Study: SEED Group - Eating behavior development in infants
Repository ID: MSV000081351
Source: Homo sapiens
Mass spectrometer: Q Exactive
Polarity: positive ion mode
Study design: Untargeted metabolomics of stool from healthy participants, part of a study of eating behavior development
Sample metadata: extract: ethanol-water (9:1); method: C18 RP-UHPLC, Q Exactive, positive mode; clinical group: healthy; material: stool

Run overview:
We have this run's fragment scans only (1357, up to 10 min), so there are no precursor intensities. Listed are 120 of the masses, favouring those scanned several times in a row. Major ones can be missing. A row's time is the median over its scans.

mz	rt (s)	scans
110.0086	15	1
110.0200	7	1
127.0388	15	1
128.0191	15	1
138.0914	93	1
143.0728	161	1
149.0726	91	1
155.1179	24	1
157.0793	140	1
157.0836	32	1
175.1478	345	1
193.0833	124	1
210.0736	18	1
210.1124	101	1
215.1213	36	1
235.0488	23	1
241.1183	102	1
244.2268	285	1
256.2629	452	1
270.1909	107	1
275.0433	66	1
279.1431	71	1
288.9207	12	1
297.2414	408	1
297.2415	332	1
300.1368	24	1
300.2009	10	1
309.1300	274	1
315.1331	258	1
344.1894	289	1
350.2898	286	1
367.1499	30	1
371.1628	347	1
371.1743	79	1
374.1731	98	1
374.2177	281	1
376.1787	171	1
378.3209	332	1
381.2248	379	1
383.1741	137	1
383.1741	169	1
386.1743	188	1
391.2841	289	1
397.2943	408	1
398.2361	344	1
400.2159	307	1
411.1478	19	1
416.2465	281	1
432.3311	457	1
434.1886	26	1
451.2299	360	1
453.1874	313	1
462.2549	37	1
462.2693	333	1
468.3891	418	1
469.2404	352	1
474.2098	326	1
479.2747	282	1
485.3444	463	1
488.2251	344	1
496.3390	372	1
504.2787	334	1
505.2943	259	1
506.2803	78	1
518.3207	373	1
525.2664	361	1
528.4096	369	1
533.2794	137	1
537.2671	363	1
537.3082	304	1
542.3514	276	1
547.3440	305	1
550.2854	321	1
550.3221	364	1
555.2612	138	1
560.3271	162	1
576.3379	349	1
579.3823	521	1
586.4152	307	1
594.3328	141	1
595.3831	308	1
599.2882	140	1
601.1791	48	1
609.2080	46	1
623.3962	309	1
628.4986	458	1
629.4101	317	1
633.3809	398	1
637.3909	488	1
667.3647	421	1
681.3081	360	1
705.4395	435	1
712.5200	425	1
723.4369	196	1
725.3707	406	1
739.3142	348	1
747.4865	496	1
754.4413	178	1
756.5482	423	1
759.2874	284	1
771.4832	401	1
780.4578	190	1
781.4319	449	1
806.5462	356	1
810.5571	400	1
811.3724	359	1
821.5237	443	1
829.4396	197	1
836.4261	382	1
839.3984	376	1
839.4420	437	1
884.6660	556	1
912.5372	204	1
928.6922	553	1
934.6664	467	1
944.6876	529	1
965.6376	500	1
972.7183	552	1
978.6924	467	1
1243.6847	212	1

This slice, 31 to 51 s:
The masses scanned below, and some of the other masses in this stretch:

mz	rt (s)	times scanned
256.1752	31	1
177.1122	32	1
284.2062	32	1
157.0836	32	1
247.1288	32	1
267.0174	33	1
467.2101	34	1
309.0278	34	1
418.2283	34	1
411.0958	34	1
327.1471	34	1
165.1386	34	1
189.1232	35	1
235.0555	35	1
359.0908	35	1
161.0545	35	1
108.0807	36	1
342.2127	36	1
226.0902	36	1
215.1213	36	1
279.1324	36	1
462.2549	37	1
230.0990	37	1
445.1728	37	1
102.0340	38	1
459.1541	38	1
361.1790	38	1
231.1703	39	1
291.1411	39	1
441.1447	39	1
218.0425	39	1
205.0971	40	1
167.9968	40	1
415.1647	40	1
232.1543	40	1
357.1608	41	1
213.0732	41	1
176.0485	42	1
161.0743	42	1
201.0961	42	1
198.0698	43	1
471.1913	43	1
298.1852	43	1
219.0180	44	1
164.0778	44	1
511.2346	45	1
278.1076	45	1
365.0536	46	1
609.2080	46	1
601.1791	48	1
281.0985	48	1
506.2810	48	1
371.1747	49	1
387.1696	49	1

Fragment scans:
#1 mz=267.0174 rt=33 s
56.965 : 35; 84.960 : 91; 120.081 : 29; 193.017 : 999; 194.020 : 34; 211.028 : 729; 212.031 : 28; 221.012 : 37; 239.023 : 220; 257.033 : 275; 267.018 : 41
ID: Likely metal adduct ion.

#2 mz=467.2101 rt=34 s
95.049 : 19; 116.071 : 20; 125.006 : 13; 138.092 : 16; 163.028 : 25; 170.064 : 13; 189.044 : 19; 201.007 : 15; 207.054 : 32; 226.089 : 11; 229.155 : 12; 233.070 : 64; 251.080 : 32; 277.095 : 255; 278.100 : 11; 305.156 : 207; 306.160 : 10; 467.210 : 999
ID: Composition C18H36NaO12+; not identified further. This ion alone may not settle the call.

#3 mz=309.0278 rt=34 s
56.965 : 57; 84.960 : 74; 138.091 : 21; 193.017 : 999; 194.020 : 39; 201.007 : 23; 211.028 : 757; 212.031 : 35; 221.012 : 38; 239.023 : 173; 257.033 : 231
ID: Likely metal adduct ion.

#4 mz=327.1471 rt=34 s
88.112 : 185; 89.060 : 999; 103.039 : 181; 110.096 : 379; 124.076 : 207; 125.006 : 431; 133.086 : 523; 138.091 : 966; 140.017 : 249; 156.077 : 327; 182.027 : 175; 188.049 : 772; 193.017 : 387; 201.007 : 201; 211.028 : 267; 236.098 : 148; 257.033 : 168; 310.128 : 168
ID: Likely formula C14H22N4O3S ([M+H]+, ion C14H23N4O3S+). Likely class: Organonitrogen compounds.
Fragment ions:
88.112: C5H14N+
103.039: C4H7O3+
110.096: C7H12N+
124.076: C7H10NO+
125.006: C6H5OS+
138.091: C8H12NO+
140.017: C6H6NOS+
156.077: C6H10N3O2+
182.027: C8H8NO2S+
188.049: C6H10N3O2S+
201.007: C5H5N4O3S+
211.028: C7H7N4O2S+
236.098: C12H16N2OS+•

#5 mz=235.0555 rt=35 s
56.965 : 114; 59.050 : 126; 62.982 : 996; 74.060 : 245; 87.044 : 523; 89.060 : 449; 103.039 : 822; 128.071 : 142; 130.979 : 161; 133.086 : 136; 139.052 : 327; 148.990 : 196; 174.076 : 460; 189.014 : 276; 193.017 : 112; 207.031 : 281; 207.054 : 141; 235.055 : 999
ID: Mass differences fit C2H6O to 189.014. Fragments with one fitting formula: 103.039 C4H7O3+, 74.060 C3H8NO+.

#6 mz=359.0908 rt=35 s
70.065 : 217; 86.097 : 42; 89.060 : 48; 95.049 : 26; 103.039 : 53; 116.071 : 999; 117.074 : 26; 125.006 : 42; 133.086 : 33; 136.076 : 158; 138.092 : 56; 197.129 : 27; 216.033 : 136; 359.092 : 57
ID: Likely formula C14H18N2O7S ([M+H]+, ion C14H19N2O7S+). Likely class: Carboxylic acids and derivatives.
Fragment ions:
70.065: C4H8N+
86.097: C5H12N+
89.060: C4H9O2+
103.039: C4H7O3+
116.071: C5H10NO2+
125.006: C6H5OS+
136.076: C8H10NO+
138.092: C8H12NO+
216.033: C8H10NO4S+
359.092: C14H19N2O7S+ precursor
Structure candidates for C14H18N2O7S [M+H]+, most likely first:
NC(Cc1ccc(OS(=O)(=O)O)cc1)C(=O)N1CCCC1C(=O)O (in silico) (0.21)
not listed (0.79)

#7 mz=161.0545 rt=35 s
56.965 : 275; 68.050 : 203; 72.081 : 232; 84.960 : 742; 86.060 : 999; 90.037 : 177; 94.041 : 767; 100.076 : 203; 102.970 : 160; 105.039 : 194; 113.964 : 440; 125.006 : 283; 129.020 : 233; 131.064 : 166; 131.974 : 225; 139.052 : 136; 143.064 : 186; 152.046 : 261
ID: Fragments with one fitting formula: 86.060 C4H8NO+.

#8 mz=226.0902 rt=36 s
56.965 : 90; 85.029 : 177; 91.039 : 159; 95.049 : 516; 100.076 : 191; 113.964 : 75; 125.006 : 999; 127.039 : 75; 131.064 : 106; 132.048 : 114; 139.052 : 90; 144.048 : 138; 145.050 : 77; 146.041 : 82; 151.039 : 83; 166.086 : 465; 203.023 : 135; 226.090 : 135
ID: Ion formula probably C11H16NO2S+.
Fragment ions:
85.029: C4H5O2+
95.049: C6H7O+
100.076: C5H10NO+
113.964: C3NO2S+
125.006: C6H5OS+
132.048: C5H10NOS+ (loss of C6H6O)
144.048: C6H10NOS+ (loss of C5H6O)
166.086: C9H12NO2+ (loss of C2H4S)
226.090: C11H16NO2S+ precursor

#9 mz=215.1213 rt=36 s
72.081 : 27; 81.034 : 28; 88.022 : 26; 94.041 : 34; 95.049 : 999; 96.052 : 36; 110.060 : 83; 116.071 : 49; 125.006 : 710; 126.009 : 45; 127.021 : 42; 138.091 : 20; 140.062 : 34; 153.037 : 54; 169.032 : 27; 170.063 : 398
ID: Likely formula C10H18N2OS ([M+H]+, ion C10H19N2OS+).
Fragment ions:
95.049: C6H7O+
110.060: C6H8NO+
127.021: C6H7OS+ (loss of C4H12N2)
170.063: C8H12NOS+ (loss of C2H7N)
Structure candidates for C10H18N2OS [M+H]+, most likely first:
CN(C)Cc1ccc(CSCCN)o1 (0.46)
not listed (0.54)

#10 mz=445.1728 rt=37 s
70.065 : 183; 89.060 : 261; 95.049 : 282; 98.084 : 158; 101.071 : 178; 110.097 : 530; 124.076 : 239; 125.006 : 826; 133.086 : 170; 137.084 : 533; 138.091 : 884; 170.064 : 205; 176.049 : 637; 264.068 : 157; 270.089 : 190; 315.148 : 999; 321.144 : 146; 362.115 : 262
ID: Fragments with one fitting formula: 138.091 C8H12NO+, 124.076 C7H10NO+, 110.097 C7H12N+, 101.071 C4H9N2O+, 95.049 C6H7O+, 89.060 C4H9O2+, 70.065 C4H8N+. Possible markers: 89.060 (polyethylene glycol unit), 70.065 (proline immonium).

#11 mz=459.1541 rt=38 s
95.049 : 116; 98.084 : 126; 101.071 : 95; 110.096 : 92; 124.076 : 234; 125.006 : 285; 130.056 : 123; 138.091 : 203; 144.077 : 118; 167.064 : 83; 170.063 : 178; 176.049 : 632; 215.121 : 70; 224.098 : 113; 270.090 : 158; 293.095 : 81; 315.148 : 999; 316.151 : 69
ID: Ion formula probably C18H27N4O8S+. This ion alone may not settle the call.
Fragment ions:
95.049: C6H7O+
101.071: C4H9N2O+
110.096: C7H12N+
124.076: C7H10NO+
125.006: C6H5OS+
138.091: C8H12NO+
144.077: C5H10N3O2+
167.064: C8H11N2S+
170.063: C8H12NOS+
215.121: C10H19N2OS+
224.098: C11H16N2OS+•
270.090: C11H16N3O3S+
293.095: C14H17N2O3S+

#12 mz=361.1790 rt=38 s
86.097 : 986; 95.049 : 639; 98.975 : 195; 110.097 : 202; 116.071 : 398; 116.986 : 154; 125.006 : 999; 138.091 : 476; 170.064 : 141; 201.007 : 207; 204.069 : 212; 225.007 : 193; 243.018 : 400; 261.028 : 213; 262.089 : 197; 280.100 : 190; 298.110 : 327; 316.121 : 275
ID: Mass differences fit C2H7N to 316.121. Fragments with one fitting formula: 138.091 C8H12NO+, 116.071 C5H10NO2+, 110.097 C7H12N+, 95.049 C6H7O+, 86.097 C5H12N+. Possible markers: 86.097 (leucine or isoleucine immonium). Tentative formulas, best first: C16H29N2O5S+ 0.17.

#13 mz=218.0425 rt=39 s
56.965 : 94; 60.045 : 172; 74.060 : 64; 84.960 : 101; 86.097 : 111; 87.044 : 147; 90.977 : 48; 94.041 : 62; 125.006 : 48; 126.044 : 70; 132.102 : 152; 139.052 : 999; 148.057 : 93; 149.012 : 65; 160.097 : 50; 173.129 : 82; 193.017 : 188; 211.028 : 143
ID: Fragments with one fitting formula: 87.044 C4H7O2+, 74.060 C3H8NO+, 60.045 C2H6NO+.

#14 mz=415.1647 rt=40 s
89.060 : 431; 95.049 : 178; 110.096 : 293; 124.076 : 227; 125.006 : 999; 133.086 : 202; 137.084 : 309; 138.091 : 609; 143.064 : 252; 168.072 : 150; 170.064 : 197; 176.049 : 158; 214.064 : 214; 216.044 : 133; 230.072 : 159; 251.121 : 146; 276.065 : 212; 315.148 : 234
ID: Likely formula C17H26N4O6S ([M+H]+, ion C17H27N4O6S+).
Fragment ions:
89.060: C4H9O2+
95.049: C6H7O+
110.096: C7H12N+
124.076: C7H10NO+
125.006: C6H5OS+
137.084: C8H11NO+•
138.091: C8H12NO+
143.064: C6H11N2S+
168.072: C8H12N2S+•
170.064: C8H12NOS+
230.072: C9H14N2O3S+•
251.121: C13H19N2OS+
276.065: C9H14N3O5S+
315.148: C13H23N4O3S+

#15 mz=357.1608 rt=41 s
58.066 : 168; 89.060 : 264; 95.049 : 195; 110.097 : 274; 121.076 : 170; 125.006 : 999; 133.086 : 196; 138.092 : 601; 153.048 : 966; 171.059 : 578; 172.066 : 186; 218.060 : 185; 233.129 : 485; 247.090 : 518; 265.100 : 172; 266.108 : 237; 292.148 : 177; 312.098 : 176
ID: Fragments with one fitting formula: 138.092 C8H12NO+, 121.076 C7H9N2+, 110.097 C7H12N+, 95.049 C6H7O+, 89.060 C4H9O2+, 58.066 C3H8N+. Possible markers: 89.060 (polyethylene glycol unit).

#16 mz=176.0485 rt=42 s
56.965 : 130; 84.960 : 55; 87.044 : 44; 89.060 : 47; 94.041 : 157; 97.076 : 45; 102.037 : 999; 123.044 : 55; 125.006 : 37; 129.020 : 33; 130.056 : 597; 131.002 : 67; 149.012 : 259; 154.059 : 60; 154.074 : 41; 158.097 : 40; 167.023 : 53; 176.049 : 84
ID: Fragments with one fitting formula: 123.044 C7H7O2+. Tentative formulas, best first: C5H10N3O2S+ 0.09.

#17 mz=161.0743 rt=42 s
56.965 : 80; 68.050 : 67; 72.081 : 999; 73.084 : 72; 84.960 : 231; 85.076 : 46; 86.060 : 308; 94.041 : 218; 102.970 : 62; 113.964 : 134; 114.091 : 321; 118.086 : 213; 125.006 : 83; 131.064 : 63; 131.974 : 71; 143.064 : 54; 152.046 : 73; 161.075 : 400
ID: Likely formula C6H12N2OS ([M+H]+, ion C6H13N2OS+).
Fragment ions:
68.050: C4H6N+ (loss of C2H7NOS)
72.081: C4H10N+ (loss of C2H3NOS)
85.076: C4H9N2+ (loss of C2H4OS)
86.060: C4H8NO+ (loss of C2H5NS)
114.091: C6H12NO+ (loss of HNS)
131.064: C5H11N2S+ (loss of CH2O)
143.064: C6H11N2S+ (loss of H2O)
161.075: C6H13N2OS+ precursor

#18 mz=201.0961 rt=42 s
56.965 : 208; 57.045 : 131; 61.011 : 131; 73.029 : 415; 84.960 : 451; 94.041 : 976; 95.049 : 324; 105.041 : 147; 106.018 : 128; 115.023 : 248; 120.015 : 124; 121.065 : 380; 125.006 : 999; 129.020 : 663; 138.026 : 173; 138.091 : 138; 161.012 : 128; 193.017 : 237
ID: Fragments with one fitting formula: 95.049 C6H7O+, 73.029 C3H5O2+, 57.045 C2H5N2+.

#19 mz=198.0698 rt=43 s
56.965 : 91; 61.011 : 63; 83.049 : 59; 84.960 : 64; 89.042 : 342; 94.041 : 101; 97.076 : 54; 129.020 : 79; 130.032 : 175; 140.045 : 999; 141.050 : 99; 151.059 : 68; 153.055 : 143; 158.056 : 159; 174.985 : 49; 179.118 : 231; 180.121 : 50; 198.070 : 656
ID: Ion formula probably C7H9N4O3+. What was isolated is the M+1 isotope of that ion.

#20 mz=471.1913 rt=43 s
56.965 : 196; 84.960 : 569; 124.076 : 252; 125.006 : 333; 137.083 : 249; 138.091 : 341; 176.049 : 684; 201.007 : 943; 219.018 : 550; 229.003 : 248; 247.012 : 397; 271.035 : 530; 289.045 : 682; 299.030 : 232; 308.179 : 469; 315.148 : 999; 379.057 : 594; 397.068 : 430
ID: Fragments with one fitting formula: 138.091 C8H12NO+, 124.076 C7H10NO+.

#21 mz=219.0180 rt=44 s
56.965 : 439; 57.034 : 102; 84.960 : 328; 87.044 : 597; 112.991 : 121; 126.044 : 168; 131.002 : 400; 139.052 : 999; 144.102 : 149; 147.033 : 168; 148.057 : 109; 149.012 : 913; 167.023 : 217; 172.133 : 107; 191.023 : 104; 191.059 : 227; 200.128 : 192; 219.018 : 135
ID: Mass differences fit CO to 191.023, HPO3 to 139.052, C6H10O5 to 56.965. Fragments with one fitting formula: 87.044 C4H7O2+, 57.034 C3H5O+.

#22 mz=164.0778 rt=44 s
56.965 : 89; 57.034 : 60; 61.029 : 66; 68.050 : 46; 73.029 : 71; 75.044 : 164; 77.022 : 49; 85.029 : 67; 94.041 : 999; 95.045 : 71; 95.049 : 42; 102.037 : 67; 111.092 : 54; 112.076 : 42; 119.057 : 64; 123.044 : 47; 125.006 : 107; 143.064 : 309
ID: Fragments with one fitting formula: 111.092 C6H11N2+.

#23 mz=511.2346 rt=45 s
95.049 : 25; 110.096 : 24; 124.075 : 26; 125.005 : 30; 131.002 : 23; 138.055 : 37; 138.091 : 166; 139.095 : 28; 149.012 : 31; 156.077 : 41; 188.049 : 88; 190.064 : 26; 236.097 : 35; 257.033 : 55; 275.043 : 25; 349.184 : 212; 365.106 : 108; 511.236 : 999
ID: Mass differences fit C6H10O5 to 349.184. Fragments with one fitting formula: 156.077 C6H10N3O2+, 138.091 C8H12NO+, 138.055 C7H8NO2+, 110.096 C7H12N+.

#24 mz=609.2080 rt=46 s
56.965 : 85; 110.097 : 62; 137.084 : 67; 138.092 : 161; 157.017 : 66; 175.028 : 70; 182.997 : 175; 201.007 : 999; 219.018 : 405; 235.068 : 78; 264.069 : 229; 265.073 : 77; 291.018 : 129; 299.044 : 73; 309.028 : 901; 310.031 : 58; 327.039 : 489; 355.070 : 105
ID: Fragments with one fitting formula: 138.092 C8H12NO+, 110.097 C7H12N+.

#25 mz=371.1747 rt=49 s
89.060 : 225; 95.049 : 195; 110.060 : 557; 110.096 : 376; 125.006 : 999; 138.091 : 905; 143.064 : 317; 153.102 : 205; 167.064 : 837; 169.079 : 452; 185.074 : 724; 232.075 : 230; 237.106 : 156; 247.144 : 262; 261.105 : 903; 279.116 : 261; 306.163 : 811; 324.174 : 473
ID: Likely formula C16H26N4O4S ([M+H]+, ion C16H27N4O4S+). Likely class: Organonitrogen compounds.
Fragment ions:
95.049: C6H7O+
110.060: C6H8NO+
110.096: C7H12N+
125.006: C6H5OS+
138.091: C8H12NO+
143.064: C6H11N2S+
153.102: C8H13N2O+
167.064: C8H11N2S+
169.079: C8H13N2S+
185.074: C8H13N2OS+
232.075: C8H14N3O3S+
237.106: C12H17N2OS+
247.144: C14H19N2O2+
261.105: C14H17N2OS+
279.116: C14H19N2O2S+ (loss of C2H8N2O2)

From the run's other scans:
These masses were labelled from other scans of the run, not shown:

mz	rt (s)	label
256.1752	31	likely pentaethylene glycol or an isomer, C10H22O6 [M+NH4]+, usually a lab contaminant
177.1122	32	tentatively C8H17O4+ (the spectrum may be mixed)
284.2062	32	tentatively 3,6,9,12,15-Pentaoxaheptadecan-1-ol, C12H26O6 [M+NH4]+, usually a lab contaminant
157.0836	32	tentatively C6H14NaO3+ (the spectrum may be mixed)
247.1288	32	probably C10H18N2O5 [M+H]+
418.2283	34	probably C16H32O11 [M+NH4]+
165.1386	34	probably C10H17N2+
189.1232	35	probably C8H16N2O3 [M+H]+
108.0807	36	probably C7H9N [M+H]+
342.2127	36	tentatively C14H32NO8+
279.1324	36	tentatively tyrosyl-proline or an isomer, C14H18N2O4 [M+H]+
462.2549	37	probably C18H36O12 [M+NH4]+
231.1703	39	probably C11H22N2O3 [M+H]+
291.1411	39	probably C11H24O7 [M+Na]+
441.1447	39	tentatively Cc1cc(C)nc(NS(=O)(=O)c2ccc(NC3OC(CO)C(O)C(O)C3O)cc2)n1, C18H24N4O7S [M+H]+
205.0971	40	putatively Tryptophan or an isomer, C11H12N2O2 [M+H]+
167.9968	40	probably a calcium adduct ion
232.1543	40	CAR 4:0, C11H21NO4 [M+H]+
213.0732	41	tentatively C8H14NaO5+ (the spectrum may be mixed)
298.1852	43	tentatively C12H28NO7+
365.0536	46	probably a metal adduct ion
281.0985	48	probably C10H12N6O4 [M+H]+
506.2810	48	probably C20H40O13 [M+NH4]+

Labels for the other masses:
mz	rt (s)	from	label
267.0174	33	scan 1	probably a metal adduct ion
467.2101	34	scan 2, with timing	probably [M+Na]+ of the molecule that gives 462.2549 (C18H36O12)
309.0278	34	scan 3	probably a metal adduct ion
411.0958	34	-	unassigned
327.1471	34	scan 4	probably C14H22N4O3S [M+H]+
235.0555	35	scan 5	unassigned
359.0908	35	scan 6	probably C14H18N2O7S [M+H]+
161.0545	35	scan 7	unassigned
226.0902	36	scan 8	tentatively C11H16NO2S+
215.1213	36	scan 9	probably C10H18N2OS [M+H]+
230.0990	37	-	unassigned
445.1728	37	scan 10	unassigned
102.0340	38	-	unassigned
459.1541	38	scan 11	tentatively C18H27N4O8S+
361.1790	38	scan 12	unassigned
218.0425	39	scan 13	unassigned
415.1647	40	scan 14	probably C17H26N4O6S [M+H]+
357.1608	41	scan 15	unassigned
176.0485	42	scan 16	unassigned
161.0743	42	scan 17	probably C6H12N2OS [M+H]+
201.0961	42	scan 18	unassigned
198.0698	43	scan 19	perhaps an isotope peak of C7H9N4O3+
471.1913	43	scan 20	unassigned
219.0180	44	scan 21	unassigned
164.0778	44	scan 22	unassigned
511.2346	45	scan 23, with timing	probably [M+Na]+ of the molecule that gives 506.2810 (C20H40O13)
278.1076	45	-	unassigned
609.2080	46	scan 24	unassigned
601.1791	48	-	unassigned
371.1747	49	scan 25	probably C16H26N4O4S [M+H]+
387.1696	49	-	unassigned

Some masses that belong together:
- At 37 s, 2 masses probably come from one molecule, C18H36O12: 462.2549 [M+NH4]+ and 467.2101 [M+Na]+.
- At 48 s, 2 masses probably come from one molecule, C20H40O13: 506.2810 [M+NH4]+ and 511.2346 [M+Na]+.